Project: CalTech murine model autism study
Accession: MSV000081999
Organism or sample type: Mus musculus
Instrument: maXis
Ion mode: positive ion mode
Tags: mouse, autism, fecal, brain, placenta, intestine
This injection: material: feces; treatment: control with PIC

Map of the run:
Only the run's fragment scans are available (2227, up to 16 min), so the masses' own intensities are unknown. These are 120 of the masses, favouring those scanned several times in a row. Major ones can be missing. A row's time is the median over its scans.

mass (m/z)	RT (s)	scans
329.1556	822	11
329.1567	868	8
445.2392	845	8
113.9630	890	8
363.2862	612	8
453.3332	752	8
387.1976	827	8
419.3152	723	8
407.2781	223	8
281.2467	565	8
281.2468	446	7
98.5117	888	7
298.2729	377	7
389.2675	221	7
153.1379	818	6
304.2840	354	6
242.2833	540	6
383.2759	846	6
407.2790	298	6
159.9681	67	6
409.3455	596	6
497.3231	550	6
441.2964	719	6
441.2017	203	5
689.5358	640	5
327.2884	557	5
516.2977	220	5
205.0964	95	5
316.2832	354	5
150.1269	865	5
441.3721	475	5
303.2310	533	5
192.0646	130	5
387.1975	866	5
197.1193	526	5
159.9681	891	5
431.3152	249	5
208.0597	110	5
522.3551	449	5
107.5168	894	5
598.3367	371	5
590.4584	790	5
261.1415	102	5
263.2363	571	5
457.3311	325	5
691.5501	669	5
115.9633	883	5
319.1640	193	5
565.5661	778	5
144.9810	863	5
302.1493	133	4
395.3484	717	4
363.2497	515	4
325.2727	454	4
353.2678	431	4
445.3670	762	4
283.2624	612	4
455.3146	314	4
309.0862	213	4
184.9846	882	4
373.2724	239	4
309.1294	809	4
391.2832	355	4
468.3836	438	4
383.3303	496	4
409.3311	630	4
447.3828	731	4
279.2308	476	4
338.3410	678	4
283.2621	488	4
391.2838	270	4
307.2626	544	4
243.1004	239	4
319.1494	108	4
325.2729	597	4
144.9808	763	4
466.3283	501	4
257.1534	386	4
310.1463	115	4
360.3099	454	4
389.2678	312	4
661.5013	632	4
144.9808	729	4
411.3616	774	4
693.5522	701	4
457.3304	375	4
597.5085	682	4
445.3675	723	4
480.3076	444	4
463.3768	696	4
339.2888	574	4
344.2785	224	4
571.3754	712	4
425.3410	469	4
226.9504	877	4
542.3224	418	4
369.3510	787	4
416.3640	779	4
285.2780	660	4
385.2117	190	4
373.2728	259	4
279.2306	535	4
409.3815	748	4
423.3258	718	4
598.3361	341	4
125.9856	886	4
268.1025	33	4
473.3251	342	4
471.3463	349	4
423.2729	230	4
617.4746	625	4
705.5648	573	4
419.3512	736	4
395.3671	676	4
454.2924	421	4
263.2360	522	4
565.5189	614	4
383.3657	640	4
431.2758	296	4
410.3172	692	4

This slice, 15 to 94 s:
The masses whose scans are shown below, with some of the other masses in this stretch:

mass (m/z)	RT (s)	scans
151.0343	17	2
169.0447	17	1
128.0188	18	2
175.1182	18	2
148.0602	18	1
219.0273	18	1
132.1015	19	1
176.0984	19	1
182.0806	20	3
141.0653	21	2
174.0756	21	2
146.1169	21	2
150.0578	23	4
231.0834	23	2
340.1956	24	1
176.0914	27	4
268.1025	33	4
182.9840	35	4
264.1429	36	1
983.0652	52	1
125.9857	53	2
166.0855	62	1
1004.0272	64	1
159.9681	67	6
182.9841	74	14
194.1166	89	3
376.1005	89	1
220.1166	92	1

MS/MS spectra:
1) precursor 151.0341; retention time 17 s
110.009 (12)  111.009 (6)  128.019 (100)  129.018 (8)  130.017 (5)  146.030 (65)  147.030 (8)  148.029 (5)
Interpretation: Probably not a sample metabolite as such: magnesium adduct ion, MgC5H7N2O2+. (p = 0.56)

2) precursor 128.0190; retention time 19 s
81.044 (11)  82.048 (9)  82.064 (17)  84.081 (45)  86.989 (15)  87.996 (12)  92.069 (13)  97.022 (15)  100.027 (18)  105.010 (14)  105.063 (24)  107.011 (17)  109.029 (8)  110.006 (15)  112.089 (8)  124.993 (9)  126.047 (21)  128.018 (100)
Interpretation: Not annotated.

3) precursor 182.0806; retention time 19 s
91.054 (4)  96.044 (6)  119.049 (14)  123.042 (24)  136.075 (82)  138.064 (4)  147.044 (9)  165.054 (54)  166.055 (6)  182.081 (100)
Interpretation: Tyrosine, C9H11NO3, [M+H]+, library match (level 2). SMILES NC(Cc1ccc(O)cc1)C(=O)O. Class: Organic acids and derivatives / Carboxylic acids and derivatives.
Annotated peaks: m/z 91.054 C7H7+ (loss of C2H5NO3); m/z 119.049 C8H7O+ (loss of CH5NO2); m/z 136.075 C8H10NO+ (loss of CH2O2); m/z 147.044 C9H7O2+ (loss of H2O + NH3); m/z 165.054 C9H9O3+ (loss of NH3); m/z 182.081 precursor

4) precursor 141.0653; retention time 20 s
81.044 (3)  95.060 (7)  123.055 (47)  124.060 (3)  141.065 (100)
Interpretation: Tentatively imidazole propionate, O=C(O)CCc1c[nH]cn1 (C6H8N2O2, [M+H]+). (p = 0.52). Likely class: Azoles.
Annotated peaks: m/z 81.044 C4H5N2+ (loss of C2H4O2); m/z 95.060 C5H7N2+ (loss of CH2O2); m/z 123.055 C6H7N2O+ (loss of H2O); m/z 141.065 precursor
Ranked candidates for C6H8N2O2 [M+H]+: imidazole propionate, O=C(O)CCc1c[nH]cn1 52%; 2-(1,2-dihydropyrazin-2-yl)acetic acid, O=C(O)CC1C=NC=CN1 5%; something else 43%

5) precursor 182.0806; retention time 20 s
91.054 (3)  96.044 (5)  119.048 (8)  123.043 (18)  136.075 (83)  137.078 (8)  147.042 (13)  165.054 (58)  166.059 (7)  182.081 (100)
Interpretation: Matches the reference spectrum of Tyrosine. Formula C9H11NO3, ion [M+H]+, structure NC(Cc1ccc(O)cc1)C(=O)O. Belongs to Organic acids and derivatives > Carboxylic acids and derivatives.
Annotated peaks: m/z 91.054 C7H7+ (loss of C2H5NO3); m/z 119.048 C8H7O+ (loss of CH5NO2); m/z 123.043 C7H7O2+ (loss of C2H5NO); m/z 136.075 C8H10NO+ (loss of CH2O2); m/z 147.042 C9H7O2+ (loss of H2O + NH3); m/z 165.054 C9H9O3+ (loss of NH3); m/z 182.081 precursor

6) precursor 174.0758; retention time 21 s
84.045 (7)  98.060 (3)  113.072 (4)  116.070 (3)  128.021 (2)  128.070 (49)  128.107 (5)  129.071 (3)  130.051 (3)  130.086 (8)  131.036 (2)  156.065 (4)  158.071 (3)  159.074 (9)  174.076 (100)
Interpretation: Likely formula C7H11NO4 ([M+H]+, ion C7H12NO4+). (p = 0.90).
Annotated peaks: m/z 98.060 C5H8NO+ (loss of C2H4O3); m/z 116.070 C5H10NO2+ (loss of C2H2O2); m/z 128.070 C6H10NO2+ (loss of CH2O2); m/z 130.086 C6H12NO2+ (loss of CO2); m/z 156.065 C7H10NO3+ (loss of H2O); m/z 174.076 precursor

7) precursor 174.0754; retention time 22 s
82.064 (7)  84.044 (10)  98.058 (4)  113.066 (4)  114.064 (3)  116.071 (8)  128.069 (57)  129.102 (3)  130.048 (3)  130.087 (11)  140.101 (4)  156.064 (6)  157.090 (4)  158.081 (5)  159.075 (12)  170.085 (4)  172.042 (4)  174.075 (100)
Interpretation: Likely formula C7H11NO4 ([M+H]+, ion C7H12NO4+).

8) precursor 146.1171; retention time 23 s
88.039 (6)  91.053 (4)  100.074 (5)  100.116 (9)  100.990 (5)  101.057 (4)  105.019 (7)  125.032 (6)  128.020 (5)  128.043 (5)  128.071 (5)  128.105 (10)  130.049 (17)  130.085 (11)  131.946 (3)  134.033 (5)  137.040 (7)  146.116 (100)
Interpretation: Ion formula probably C7H16NO2+.

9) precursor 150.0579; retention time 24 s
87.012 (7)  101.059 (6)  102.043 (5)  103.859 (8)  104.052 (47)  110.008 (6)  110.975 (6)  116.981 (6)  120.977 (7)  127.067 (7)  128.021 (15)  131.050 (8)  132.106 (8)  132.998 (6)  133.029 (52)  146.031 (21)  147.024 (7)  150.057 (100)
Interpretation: Likely formula C5H11NO2S ([M+H]+, ion C5H12NO2S+).

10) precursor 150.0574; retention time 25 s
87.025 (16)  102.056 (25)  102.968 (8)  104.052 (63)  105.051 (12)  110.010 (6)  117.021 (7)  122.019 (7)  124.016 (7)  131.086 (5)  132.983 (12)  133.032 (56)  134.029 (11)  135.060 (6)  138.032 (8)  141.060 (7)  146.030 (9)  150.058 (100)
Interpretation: Ion formula probably C5H12NO2S+. A better scan would help confirm this.

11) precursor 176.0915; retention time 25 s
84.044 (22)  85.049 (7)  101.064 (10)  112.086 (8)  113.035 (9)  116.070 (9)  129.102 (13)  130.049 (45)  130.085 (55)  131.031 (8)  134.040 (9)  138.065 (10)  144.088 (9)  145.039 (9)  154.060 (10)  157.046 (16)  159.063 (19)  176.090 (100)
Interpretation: Likely formula C7H13NO4 ([M+H]+, ion C7H14NO4+).

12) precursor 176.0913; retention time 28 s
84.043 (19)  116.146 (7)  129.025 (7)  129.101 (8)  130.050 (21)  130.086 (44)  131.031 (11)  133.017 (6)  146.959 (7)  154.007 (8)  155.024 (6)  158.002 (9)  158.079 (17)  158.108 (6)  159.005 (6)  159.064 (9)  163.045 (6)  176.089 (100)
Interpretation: Neutral losses: NH3 to 159.064, CH2O2 to 130.086, C2H6O to 130.050. Small ions: 130.086 C6H12NO2+, 130.050 C5H8NO3+.

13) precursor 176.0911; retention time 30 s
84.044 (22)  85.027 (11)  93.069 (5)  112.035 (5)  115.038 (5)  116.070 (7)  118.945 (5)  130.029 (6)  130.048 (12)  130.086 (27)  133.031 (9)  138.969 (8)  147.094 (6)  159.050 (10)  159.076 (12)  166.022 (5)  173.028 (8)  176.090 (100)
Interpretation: Likely formula C7H13NO4 ([M+H]+, ion C7H14NO4+).

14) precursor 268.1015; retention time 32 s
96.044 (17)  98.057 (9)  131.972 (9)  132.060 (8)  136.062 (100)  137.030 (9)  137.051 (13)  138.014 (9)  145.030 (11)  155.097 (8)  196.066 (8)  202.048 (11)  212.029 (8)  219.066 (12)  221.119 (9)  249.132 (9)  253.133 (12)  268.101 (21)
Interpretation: Small ions: 96.044 C5H6NO+.

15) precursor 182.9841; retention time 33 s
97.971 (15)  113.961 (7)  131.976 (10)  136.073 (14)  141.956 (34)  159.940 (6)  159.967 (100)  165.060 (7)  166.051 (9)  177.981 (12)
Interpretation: Likely inorganic or metal-containing ion. (p = 0.80)

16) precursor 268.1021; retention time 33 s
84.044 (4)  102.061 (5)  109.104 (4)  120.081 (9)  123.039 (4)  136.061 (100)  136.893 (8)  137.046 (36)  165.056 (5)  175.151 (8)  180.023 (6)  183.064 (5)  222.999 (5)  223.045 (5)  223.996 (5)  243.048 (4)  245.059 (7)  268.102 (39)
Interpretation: Likely formula C10H13N5O4 ([M+H]+, ion C10H14N5O4+). A better scan would help confirm this. (p = 0.84).
Annotated peaks: m/z 84.044 C4H6NO+; m/z 120.081 C8H10N+; m/z 123.039 C2H7N2O4+; m/z 136.061 C5H6N5+; m/z 137.046 C5H5N4O+; m/z 223.045 C8H7N4O4+ (loss of C2H7N); m/z 268.102 precursor

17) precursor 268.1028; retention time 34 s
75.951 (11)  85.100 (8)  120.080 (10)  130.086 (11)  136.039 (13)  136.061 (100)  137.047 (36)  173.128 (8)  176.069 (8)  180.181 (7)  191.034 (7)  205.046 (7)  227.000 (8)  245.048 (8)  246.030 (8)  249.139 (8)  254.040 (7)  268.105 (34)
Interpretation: Ion formula probably C10H14N5O4+. (p = 0.86).
Annotated peaks: m/z 120.080 C8H10N+; m/z 130.086 C6H12NO2+; m/z 136.039 C7H6NO2+; m/z 136.061 C5H6N5+; m/z 137.047 C7H7NO2+•; m/z 268.105 precursor
Ranked candidates for C10H13N5O4 [M+H]+: Adenosine, Nc1ncnc2c1ncn2C1OC(CO)C(O)C1O 26%; 2-(hydroxymethyl)-5-(2-imino-1H-purin-9-yl)oxolane-3,4-diol, N=c1nc2c(c[nH]1)ncn2C1OC(CO)C(O)C1O 5%; something else 69%

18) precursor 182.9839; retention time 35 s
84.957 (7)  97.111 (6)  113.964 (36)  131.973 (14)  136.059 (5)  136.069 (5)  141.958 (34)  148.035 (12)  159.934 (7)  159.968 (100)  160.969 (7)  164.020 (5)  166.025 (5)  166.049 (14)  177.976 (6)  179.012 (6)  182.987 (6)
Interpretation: Likely inorganic or metal-containing ion. (p = 0.80)

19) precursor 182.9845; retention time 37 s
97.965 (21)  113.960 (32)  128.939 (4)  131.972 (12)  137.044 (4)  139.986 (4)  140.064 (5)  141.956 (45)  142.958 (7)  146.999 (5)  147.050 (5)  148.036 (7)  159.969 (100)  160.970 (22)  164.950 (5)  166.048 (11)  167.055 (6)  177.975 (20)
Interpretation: Likely inorganic or metal-containing ion. (p = 0.80)

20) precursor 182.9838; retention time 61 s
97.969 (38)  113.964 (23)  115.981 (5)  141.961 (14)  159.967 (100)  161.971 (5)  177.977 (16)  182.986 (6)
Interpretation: Likely inorganic or metal-containing ion. (p = 0.80)

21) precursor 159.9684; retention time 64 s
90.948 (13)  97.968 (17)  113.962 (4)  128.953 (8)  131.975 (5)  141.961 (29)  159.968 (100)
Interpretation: Likely inorganic or metal-containing ion. (p = 0.80)

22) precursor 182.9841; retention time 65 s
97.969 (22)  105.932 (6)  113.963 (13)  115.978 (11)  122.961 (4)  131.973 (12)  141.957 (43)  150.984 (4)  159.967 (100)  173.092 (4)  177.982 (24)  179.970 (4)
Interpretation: Likely inorganic or metal-containing ion. (p = 0.80)

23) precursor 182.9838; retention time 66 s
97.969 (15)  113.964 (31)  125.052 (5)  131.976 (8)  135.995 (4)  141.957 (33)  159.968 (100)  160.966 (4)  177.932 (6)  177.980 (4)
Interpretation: Likely inorganic or metal-containing ion. (p = 0.80)

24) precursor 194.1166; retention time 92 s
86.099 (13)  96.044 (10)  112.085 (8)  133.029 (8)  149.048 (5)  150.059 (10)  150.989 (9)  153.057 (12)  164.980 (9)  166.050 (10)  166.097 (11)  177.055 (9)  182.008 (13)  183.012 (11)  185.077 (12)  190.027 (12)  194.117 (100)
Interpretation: Ion formula probably C11H16NO2+. A better scan would help confirm this.

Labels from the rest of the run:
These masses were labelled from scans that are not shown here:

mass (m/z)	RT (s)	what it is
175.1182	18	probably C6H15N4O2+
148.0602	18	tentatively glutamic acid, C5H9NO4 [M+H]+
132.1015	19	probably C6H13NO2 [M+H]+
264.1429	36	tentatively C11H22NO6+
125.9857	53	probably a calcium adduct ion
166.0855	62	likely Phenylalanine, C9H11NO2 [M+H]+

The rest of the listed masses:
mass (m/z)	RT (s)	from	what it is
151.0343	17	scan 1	probably a magnesium adduct ion
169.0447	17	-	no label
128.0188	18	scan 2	no label
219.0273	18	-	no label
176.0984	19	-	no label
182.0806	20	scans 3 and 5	putatively Tyrosine, C9H11NO3 [M+H]+
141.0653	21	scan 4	tentatively imidazole propionate, C6H8N2O2 [M+H]+
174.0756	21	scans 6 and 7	probably C7H11NO4 [M+H]+
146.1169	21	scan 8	tentatively C7H16NO2+
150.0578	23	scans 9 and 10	probably C5H11NO2S [M+H]+
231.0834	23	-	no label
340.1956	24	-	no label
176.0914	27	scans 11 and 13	probably C7H13NO4 [M+H]+
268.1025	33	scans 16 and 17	probably C10H13N5O4 [M+H]+
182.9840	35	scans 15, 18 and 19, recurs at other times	probably an inorganic or metal-containing ion (perhaps background, or a peak's tail)
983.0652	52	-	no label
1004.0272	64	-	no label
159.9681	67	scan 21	probably an inorganic or metal-containing ion
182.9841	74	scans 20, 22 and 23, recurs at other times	probably an inorganic or metal-containing ion (perhaps background, or a peak's tail)
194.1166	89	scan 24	tentatively C11H16NO2+
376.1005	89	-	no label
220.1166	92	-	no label